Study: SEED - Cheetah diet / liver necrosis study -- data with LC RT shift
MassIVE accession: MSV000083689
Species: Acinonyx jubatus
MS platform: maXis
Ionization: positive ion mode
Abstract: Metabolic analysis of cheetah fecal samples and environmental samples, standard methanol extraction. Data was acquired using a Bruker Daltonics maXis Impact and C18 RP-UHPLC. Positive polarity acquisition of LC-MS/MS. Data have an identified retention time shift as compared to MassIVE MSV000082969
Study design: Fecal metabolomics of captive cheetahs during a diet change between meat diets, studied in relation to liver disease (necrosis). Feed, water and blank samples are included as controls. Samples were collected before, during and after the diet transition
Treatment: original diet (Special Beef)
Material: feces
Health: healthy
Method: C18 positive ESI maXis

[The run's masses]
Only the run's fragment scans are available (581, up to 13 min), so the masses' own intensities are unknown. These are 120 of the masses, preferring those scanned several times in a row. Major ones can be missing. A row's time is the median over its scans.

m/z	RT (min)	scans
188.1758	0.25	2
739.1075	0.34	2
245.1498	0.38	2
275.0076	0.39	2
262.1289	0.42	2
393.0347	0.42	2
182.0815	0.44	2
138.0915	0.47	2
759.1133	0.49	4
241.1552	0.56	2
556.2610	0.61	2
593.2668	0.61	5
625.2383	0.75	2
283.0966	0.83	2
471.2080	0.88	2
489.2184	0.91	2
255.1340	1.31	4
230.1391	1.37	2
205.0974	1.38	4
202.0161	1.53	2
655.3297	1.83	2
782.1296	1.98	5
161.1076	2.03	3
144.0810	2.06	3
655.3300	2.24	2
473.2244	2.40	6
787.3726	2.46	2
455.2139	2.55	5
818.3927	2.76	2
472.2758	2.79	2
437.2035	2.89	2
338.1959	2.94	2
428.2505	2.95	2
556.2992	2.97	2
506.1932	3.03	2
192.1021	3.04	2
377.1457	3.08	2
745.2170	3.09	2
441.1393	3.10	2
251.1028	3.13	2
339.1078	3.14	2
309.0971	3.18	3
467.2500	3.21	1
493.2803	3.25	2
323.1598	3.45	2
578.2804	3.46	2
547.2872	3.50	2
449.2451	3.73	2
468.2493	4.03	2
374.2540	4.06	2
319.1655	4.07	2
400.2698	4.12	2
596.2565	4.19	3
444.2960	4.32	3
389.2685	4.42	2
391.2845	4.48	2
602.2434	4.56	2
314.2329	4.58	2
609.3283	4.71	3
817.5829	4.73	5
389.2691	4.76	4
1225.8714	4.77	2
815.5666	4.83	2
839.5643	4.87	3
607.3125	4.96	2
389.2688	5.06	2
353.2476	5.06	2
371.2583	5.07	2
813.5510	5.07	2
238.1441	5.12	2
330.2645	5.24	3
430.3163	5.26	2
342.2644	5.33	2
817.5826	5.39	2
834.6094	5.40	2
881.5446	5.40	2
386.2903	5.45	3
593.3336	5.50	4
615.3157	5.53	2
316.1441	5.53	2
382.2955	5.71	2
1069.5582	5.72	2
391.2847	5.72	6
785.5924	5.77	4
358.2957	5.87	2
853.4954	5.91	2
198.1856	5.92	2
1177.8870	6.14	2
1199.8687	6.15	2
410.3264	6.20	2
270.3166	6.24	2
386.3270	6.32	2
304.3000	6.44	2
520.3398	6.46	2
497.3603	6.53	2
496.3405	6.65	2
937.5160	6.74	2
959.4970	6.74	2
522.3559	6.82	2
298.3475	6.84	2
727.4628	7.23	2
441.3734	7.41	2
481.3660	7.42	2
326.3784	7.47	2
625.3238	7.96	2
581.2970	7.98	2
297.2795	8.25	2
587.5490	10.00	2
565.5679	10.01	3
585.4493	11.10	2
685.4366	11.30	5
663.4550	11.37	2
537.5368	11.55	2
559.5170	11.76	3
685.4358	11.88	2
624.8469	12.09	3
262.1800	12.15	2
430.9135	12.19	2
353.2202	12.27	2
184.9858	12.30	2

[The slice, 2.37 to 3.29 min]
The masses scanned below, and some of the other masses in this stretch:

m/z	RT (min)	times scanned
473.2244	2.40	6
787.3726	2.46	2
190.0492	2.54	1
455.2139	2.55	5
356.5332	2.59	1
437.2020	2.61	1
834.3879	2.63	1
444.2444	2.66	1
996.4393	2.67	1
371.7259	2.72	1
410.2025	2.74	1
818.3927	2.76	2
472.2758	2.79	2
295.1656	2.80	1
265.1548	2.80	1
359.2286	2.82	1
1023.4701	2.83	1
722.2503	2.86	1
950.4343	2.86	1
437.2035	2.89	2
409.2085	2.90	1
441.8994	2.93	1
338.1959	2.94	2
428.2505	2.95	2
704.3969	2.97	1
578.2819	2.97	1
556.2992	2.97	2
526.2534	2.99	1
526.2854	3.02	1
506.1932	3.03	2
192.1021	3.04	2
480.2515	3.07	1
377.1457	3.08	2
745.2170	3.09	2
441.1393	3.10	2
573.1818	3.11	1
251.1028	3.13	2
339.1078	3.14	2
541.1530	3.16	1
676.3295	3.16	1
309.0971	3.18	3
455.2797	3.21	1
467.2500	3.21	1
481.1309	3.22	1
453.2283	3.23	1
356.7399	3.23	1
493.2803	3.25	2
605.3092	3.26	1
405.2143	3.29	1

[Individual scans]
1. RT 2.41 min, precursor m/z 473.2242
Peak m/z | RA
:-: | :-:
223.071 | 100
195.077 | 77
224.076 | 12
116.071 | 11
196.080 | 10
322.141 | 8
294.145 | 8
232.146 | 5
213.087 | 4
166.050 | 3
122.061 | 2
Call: Small ions: 116.071 C5H10NO2+. Ranked ion formulas (unconfirmed): C20H33N4O9+, score 0.15. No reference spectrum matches.

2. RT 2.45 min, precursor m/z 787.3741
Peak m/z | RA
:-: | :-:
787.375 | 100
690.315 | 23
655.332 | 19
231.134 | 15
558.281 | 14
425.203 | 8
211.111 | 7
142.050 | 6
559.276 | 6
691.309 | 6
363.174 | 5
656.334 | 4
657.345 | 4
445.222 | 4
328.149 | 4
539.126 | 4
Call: Mass differences fit C5H8O4 to 655.332. Small ions: 142.050 C6H8NO3+. No confident formula. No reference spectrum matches.

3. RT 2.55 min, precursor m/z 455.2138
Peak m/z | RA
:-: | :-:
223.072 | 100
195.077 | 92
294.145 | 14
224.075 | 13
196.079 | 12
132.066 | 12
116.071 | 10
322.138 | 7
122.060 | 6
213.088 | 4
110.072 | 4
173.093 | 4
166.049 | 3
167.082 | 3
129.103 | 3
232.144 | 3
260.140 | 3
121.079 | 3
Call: Tentative composition C20H31N4O8+. This spectrum alone may not be enough to confirm it. (p = 0.72).
Peak assignments: m/z 116.071 C5H10NO2+; m/z 122.060 C7H8NO+; m/z 132.066 C5H10NO3+; m/z 195.077 C9H11N2O3+; m/z 213.088 C9H13N2O4+; m/z 223.072 C10H11N2O4+; m/z 294.145 C14H20N3O4+

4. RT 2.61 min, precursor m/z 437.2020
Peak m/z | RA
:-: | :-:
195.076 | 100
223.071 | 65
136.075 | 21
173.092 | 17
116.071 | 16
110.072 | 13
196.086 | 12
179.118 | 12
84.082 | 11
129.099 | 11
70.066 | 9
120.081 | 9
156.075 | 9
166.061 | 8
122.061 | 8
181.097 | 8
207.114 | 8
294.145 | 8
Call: Small ions: 173.092 C7H13N2O3+, 120.081 C8H10N+, 116.071 C5H10NO2+, 70.066 C4H8N+. No confident formula. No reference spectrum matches.

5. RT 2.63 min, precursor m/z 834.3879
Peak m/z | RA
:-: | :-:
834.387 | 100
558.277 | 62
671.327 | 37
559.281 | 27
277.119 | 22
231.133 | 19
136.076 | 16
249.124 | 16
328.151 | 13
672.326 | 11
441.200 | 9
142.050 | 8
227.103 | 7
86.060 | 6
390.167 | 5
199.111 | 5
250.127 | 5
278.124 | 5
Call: Small ions: 142.050 C6H8NO3+, 136.076 C8H10NO+. Possible markers: 136.076 (tyrosine immonium). No confident formula. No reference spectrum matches.

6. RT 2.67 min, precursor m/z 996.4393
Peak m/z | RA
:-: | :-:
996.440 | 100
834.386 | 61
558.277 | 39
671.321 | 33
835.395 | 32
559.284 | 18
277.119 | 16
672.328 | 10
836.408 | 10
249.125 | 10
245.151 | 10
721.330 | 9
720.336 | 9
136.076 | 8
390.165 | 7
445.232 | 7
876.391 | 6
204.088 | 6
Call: Mass differences fit C6H10O5 to 834.386. Small ions: 136.076 C8H10NO+. No confident formula. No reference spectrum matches.

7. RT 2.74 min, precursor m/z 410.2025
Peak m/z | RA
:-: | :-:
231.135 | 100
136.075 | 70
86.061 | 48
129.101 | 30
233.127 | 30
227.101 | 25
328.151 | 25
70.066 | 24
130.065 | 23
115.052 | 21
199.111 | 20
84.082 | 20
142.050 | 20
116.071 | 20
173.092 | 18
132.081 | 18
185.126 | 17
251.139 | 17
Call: Small ions: 142.050 C6H8NO3+, 136.075 C8H10NO+, 132.081 C9H10N+, 130.065 C9H8N+, 116.071 C5H10NO2+, 70.066 C4H8N+. Possible markers: 136.075 (tyrosine immonium), 130.065 (indole methylene), 70.066 (proline immonium). No confident formula. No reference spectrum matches.

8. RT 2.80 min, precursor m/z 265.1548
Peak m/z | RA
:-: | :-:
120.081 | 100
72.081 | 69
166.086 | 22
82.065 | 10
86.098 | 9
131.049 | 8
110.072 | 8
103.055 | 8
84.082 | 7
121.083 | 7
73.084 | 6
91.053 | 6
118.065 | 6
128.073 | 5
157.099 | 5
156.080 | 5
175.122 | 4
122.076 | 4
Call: Ion C14H21N2O3+, likely [M+H]+ of C14H20N2O3; structure open. (p = 0.97). Likely class: Carboxylic acids and derivatives.
Peak assignments: m/z 72.081 C4H10N+; m/z 82.065 C5H8N+; m/z 84.082 C5H10N+; m/z 91.053 C7H7+; m/z 103.055 C8H7+; m/z 118.065 C8H8N+; m/z 120.081 C8H10N+; m/z 131.049 C9H7O+; m/z 156.080 C11H10N+; m/z 166.086 C9H12NO2+; m/z 175.122 C11H15N2+
Chance of each structure for C14H20N2O3 [M+H]+: Valylphenylalanine, CC(C)C(N)C(=O)NC(Cc1ccccc1)C(=O)O 0.10; something else 0.90

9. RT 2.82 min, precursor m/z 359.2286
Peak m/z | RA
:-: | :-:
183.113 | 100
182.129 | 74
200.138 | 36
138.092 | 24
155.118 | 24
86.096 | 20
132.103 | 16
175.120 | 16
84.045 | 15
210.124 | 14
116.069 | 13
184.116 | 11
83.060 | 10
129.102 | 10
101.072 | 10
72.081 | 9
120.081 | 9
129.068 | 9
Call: [M+H]+ of C16H30N4O5; a weak lead is Gln-Val-Leu, CC(C)CC(NC(=O)C(NC(=O)C(N)CCC(N)=O)C(C)C)C(=O)O or something close to it. (p = 0.52).
Peak assignments: m/z 72.081 C4H10N+; m/z 83.060 C4H7N2+; m/z 84.045 C4H6NO+; m/z 86.096 C5H12N+; m/z 101.072 C4H9N2O+; m/z 120.081 C8H10N+; m/z 129.102 C6H13N2O+; m/z 132.103 C6H14NO2+; m/z 138.092 C8H12NO+; m/z 155.118 C8H15N2O+; m/z 182.129 C9H16N3O+; m/z 183.113 C9H15N2O2+; m/z 210.124 C10H16N3O2+
Chance of each structure for C16H30N4O5 [M+H]+: Gln-Val-Leu, CC(C)CC(NC(=O)C(NC(=O)C(N)CCC(N)=O)C(C)C)C(=O)O 0.37; Gln-Val-Ile, CCC(C)C(NC(=O)C(NC(=O)C(N)CCC(N)=O)C(C)C)C(=O)O 0.11; something else 0.52

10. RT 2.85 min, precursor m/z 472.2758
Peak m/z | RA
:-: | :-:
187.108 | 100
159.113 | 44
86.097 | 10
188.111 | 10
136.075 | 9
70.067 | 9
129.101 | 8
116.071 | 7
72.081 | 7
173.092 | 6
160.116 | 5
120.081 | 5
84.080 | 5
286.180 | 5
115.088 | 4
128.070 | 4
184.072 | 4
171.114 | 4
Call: Tentative composition C21H38N5O7+. (p = 0.53).
Peak assignments: m/z 72.081 C4H10N+; m/z 84.080 C5H10N+; m/z 86.097 C5H12N+; m/z 116.071 C5H10NO2+; m/z 120.081 C8H10N+; m/z 128.070 C6H10NO2+; m/z 159.113 C7H15N2O2+; m/z 171.114 C8H15N2O2+; m/z 173.092 C7H13N2O3+; m/z 187.108 C8H15N2O3+; m/z 286.180 C18H24NO2+

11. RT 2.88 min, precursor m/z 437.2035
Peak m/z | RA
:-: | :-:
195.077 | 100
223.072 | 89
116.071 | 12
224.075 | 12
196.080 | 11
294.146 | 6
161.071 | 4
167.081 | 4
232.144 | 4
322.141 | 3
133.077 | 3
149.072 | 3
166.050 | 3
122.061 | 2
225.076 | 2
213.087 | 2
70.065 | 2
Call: Tentative composition C20H29N4O7+. (p = 0.58).
Peak assignments: m/z 116.071 C5H10NO2+; m/z 161.071 C9H9N2O+; m/z 195.077 C9H11N2O3+; m/z 223.072 C10H11N2O4+; m/z 294.146 C14H20N3O4+

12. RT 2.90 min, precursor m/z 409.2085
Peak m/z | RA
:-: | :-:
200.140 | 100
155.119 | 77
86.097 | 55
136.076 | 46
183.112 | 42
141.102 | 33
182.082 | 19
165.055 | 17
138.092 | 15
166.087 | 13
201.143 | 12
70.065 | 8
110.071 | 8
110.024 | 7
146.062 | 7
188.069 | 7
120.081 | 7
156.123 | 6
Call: [M+H]+ of C19H28N4O6; a weak lead is Asn-Leu-Tyr, CC(C)CC(NC(=O)C(N)CC(N)=O)C(=O)NC(Cc1ccc(O)cc1)C(=O)O or something close to it. (p = 0.52). Likely class: Polypeptides.
Peak assignments: m/z 70.065 C4H8N+; m/z 86.097 C5H12N+; m/z 110.024 C5H4NO2+; m/z 110.071 C5H8N3+; m/z 120.081 C8H10N+; m/z 136.076 C8H10NO+; m/z 138.092 C8H12NO+; m/z 141.102 C7H13N2O+; m/z 155.119 C8H15N2O+; m/z 165.055 C9H9O3+; m/z 166.087 C9H12NO2+; m/z 182.082 C9H12NO3+; m/z 183.112 C9H15N2O2+; m/z 200.140 C9H18N3O2+
Chance of each structure for C19H28N4O6 [M+H]+: Asn-Leu-Tyr, CC(C)CC(NC(=O)C(N)CC(N)=O)C(=O)NC(Cc1ccc(O)cc1)C(=O)O 0.42; Asn-Ile-Tyr, CCC(C)C(NC(=O)C(N)CC(N)=O)C(=O)NC(Cc1ccc(O)cc1)C(=O)O 0.10; something else 0.48

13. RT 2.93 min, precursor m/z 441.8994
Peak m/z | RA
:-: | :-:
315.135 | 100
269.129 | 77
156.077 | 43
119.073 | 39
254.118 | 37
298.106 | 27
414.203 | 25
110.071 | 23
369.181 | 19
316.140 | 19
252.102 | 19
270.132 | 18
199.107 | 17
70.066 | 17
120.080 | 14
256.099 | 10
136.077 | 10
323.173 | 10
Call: Small ions: 156.077 C6H10N3O2+, 70.066 C4H8N+. Possible markers: 70.066 (proline immonium). No confident formula. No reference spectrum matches.

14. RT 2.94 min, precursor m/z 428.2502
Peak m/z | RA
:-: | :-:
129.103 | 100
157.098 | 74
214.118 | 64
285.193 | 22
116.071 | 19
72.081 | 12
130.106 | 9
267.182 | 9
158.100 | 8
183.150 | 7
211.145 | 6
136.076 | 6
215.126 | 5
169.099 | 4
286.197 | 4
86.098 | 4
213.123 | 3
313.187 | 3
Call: [M+H]+ of C19H33N5O6; a weak lead is CC(C)C(NC(=O)CN)C(=O)NCC(=O)NC(C(=O)N1CCCC1C(=O)O)C(C)C or something close to it. (p = 0.61). Likely class: Polypeptides.
Peak assignments: m/z 72.081 C4H10N+; m/z 116.071 C5H10NO2+; m/z 129.103 C6H13N2O+; m/z 136.076 C8H10NO+; m/z 157.098 C7H13N2O2+; m/z 183.150 C10H19N2O+; m/z 211.145 C11H19N2O2+; m/z 214.118 C9H16N3O3+; m/z 267.182 C13H23N4O2+; m/z 285.193 C13H25N4O3+

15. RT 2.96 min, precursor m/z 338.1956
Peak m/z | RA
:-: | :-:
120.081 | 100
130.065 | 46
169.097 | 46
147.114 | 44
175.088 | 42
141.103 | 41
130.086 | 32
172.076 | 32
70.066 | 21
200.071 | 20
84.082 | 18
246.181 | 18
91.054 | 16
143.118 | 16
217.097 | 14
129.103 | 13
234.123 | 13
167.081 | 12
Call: Small ions: 143.118 C7H15N2O+, 130.086 C6H12NO2+, 130.065 C9H8N+, 129.103 C6H13N2O+, 120.081 C8H10N+. Possible markers: 130.065 (indole methylene), 120.081 (phenylalanine immonium). No confident formula. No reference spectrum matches.

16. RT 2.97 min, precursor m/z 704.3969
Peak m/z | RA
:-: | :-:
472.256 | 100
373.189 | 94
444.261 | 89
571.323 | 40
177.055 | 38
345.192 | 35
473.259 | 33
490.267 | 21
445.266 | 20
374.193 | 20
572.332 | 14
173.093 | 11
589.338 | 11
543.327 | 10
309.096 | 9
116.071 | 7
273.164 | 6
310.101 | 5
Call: Small ions: 173.093 C7H13N2O3+, 116.071 C5H10NO2+. No confident formula. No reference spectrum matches.

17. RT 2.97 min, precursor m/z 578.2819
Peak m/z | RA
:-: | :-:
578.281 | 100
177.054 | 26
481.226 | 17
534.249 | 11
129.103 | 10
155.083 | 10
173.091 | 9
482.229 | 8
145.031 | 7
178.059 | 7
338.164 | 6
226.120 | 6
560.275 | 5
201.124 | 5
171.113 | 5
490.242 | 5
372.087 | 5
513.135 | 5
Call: Ion C25H41N5NaO9+, likely [M+Na]+ of C25H41N5O9; structure open. Another ion of the same compound would help confirm this. (p = 0.82).
Peak assignments: m/z 129.103 C6H13N2O+; m/z 171.113 C8H15N2O2+; m/z 177.054 C8H7N3O2+•; m/z 201.124 C9H17N2O3+; m/z 338.164 C9H25N5NaO7+; m/z 481.226 C20H34N4NaO8+; m/z 578.281 C25H41N5NaO9+ precursor

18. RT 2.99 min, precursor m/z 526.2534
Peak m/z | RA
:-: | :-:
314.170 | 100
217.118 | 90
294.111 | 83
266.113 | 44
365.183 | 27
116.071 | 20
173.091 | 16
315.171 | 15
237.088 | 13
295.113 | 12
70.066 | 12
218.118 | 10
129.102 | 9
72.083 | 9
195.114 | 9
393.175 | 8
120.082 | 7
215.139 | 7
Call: Small ions: 129.102 C6H13N2O+, 116.071 C5H10NO2+, 70.066 C4H8N+. No confident formula. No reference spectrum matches.

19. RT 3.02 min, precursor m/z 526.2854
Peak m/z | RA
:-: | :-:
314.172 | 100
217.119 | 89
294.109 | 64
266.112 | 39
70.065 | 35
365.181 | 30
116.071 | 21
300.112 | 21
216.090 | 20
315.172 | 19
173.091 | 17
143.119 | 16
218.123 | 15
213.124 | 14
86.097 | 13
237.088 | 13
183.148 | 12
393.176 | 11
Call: Small ions: 116.071 C5H10NO2+. No confident formula. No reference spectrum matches.

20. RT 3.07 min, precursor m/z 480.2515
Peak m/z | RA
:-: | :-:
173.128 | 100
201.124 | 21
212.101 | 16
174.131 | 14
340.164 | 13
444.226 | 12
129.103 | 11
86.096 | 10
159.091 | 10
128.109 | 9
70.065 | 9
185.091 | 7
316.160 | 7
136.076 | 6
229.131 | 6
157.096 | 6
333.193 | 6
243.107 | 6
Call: Small ions: 173.128 C8H17N2O2+, 136.076 C8H10NO+, 86.096 C5H12N+, 70.065 C4H8N+. No confident formula. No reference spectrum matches.

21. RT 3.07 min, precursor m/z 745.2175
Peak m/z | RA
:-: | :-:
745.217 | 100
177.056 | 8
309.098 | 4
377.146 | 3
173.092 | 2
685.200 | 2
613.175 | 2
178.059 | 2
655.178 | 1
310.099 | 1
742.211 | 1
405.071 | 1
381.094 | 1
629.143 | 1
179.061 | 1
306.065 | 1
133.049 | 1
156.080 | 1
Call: Mass differences fit C5H8O4 to 613.175. No confident formula. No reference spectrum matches.

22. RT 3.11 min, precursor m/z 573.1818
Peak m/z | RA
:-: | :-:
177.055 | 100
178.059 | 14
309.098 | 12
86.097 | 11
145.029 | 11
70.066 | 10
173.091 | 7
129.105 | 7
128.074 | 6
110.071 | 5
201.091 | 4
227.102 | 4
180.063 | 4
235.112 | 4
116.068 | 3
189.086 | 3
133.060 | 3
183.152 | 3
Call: Small ions: 110.071 C5H8N3+, 86.097 C5H12N+, 70.066 C4H8N+. No confident formula. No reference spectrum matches.

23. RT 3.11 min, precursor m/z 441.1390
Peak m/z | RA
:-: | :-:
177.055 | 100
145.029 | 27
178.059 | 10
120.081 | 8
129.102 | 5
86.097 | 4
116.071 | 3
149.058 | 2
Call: Tentative composition C20H25O11+. (p = 0.70).
Peak assignments: m/z 145.029 C9H5O2+; m/z 177.055 C10H9O3+
Chance of each structure for C20H26O12 [M+H-H2O]+: COc1cc(C=CC(=O)OC2C(OCC3OC(O)C(O)C3O)OC(CO)C2O)ccc1O 0.07; COc1cc(C=CC(=O)OC2C(OCC(O)C(O)C(O)C=O)OC(CO)C2O)ccc1O 0.05; COc1cc(C=CC(=O)OCC2OC(OC3C(O)COC(O)C3O)C(O)C2O)ccc1O 0.04; COc1cc(C=CC(=O)OCC2OC(O)C(OC3OCC(O)C(O)C3O)C2O)ccc1O 0.04; 2'-(E)-Feruloyl-3-(arabinosylxylose), COc1cc(C=CC(=O)OC2C(OC3C(O)COC(O)C3O)OC(CO)C2O)ccc1O 0.03; something else 0.77

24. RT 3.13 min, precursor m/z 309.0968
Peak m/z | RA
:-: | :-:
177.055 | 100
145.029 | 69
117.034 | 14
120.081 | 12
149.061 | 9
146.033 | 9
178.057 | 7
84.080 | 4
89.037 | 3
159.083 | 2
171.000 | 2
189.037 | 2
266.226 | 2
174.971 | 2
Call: Mass differences fit C5H8O4 to 177.055. Small ions: 120.081 C8H10N+. No confident formula. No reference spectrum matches.

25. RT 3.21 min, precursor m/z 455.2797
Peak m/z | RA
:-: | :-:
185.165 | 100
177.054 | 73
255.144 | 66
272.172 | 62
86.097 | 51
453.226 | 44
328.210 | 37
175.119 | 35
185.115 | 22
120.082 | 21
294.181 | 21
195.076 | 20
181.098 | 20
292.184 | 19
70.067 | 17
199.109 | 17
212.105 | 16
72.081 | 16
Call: Small ions: 86.097 C5H12N+. Possible markers: 86.097 (leucine or isoleucine immonium). No confident formula. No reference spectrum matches.

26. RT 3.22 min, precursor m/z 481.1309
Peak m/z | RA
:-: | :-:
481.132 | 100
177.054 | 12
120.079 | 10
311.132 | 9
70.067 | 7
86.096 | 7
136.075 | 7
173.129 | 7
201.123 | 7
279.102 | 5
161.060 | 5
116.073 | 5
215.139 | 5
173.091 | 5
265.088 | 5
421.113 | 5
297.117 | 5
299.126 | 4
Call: Small ions: 136.075 C8H10NO+, 86.096 C5H12N+. Possible markers: 136.075 (tyrosine immonium), 86.096 (leucine or isoleucine immonium). No confident formula. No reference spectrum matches.

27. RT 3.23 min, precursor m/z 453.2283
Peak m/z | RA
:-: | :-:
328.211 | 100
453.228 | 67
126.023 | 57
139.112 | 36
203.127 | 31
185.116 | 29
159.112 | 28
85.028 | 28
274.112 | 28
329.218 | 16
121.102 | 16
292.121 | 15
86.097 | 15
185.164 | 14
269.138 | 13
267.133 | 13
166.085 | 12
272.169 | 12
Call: Ion C19H37N2O8S+, likely [M+H]+ of C19H36N2O8S; structure open. (p = 0.86).
Peak assignments: m/z 85.028 C4H5O2+; m/z 86.097 C5H12N+; m/z 121.102 C9H13+; m/z 126.023 C2H8NO3S+; m/z 139.112 C9H15O+; m/z 185.164 C10H21N2O+; m/z 272.169 C14H26NO2S+; m/z 274.112 C12H20NO4S+; m/z 292.121 C12H22NO5S+; m/z 328.211 C17H30NO5+; m/z 453.228 C19H37N2O8S+ precursor
Chance of each structure for C19H36N2O8S [M+H]+: C[N+](C)(C)CC(CC(=O)[O-])OC(=O)CCCCCCCCC(=O)NCCS(=O)(=O)O (in silico) 0.21; something else 0.79

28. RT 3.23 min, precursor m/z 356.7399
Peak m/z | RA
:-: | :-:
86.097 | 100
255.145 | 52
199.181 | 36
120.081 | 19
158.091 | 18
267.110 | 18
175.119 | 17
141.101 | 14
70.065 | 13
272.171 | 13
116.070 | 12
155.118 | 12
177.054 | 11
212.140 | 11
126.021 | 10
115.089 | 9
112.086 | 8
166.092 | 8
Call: Small ions: 155.118 C8H15N2O+, 120.081 C8H10N+, 70.065 C4H8N+. Possible markers: 120.081 (phenylalanine immonium). No confident formula. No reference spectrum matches.

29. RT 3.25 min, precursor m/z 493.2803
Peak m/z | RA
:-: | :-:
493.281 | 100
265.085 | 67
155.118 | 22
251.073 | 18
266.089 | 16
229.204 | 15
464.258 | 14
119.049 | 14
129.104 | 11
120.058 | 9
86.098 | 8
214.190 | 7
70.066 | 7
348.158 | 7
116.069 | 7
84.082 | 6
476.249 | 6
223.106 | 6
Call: Ion C28H37N4O4+, likely [M+H]+ of C28H36N4O4; structure open. (p = 0.89).
Peak assignments: m/z 70.066 C4H8N+; m/z 119.049 C8H7O+; m/z 120.058 C8H8O+•; m/z 155.118 C8H15N2O+; m/z 265.085 C15H11N3O2+•; m/z 348.158 C20H20N4O2+•; m/z 493.281 C28H37N4O4+ precursor
Chance of each structure for C28H36N4O4 [M+H]+: O=C1C2c3cc(ccc3OC2c2ccc(O)cc2)C2CC(O)=NCCCN1CCCCNCCCN2 0.27; O=C1CC2NCCCNCCCCN(CCCN1)C(=O)C=Cc1ccc(O)c(c1)Oc1ccc2cc1 0.15; O=C1CC2NCCCNCCCCN(CCCN1)C(=O)C1c3c(cccc32)OC1c1ccc(O)cc1 0.14; something else 0.44

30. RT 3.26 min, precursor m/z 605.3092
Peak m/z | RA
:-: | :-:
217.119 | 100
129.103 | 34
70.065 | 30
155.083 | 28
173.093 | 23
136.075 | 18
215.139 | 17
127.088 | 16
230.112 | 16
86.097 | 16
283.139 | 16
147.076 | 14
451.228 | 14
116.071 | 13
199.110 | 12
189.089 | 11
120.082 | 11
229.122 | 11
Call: Small ions: 147.076 C5H11N2O3+, 136.075 C8H10NO+, 129.103 C6H13N2O+, 116.071 C5H10NO2+, 86.097 C5H12N+, 70.065 C4H8N+. Possible markers: 136.075 (tyrosine immonium), 86.097 (leucine or isoleucine immonium), 70.065 (proline immonium). No confident formula. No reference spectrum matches.

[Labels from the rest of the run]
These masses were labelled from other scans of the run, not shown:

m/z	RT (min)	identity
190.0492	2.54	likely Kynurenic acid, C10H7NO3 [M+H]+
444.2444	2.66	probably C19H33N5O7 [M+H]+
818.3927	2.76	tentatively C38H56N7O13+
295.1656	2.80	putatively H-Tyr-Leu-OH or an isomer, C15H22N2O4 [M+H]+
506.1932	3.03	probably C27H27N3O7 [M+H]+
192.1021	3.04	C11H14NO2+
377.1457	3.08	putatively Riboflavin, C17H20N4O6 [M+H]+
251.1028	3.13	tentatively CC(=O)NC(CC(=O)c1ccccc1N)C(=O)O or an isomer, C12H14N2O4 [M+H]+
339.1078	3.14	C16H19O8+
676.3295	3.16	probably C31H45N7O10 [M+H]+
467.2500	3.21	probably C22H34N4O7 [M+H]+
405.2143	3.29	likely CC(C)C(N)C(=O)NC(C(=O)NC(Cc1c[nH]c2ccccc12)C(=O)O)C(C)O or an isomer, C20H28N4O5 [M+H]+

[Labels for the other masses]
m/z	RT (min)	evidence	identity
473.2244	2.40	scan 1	unknown
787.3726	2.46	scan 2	unknown
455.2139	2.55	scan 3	tentatively C20H31N4O8+
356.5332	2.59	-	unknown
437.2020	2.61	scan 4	unknown
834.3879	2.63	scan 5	unknown
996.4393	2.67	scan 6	unknown
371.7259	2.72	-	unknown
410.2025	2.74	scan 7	unknown
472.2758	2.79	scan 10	tentatively C21H38N5O7+
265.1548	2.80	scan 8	probably C14H20N2O3 [M+H]+
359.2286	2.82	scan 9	tentatively Gln-Val-Leu or an isomer, C16H30N4O5 [M+H]+
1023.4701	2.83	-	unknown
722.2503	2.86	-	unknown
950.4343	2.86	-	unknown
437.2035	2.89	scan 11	tentatively C20H29N4O7+
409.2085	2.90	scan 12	tentatively Asn-Leu-Tyr or an isomer, C19H28N4O6 [M+H]+
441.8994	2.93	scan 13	unknown
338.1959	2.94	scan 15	unknown
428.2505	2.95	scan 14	tentatively CC(C)C(NC(=O)CN)C(=O)NCC(=O)NC(C(=O)N1CCCC1C(=O)O)C(C)C or an isomer, C19H33N5O6 [M+H]+
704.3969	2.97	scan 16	unknown
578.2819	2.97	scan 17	probably C25H41N5O9 [M+Na]+
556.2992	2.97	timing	probably [M+H]+ of the molecule that gives 578.2819 (C25H41N5O9)
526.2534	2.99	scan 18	unknown
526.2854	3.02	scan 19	unknown
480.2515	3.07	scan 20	unknown
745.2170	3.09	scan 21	unknown
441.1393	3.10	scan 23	tentatively C20H25O11+
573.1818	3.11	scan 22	unknown
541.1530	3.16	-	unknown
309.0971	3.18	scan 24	unknown
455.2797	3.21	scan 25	unknown
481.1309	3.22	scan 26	unknown
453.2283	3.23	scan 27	probably C19H36N2O8S [M+H]+
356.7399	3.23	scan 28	unknown
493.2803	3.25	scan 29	probably C28H36N4O4 [M+H]+
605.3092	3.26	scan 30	unknown

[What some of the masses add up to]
- At 2.97 min, 2 masses probably come from one molecule, C25H41N5O9: 578.2819 [M+Na]+ and 556.2992 [M+H]+.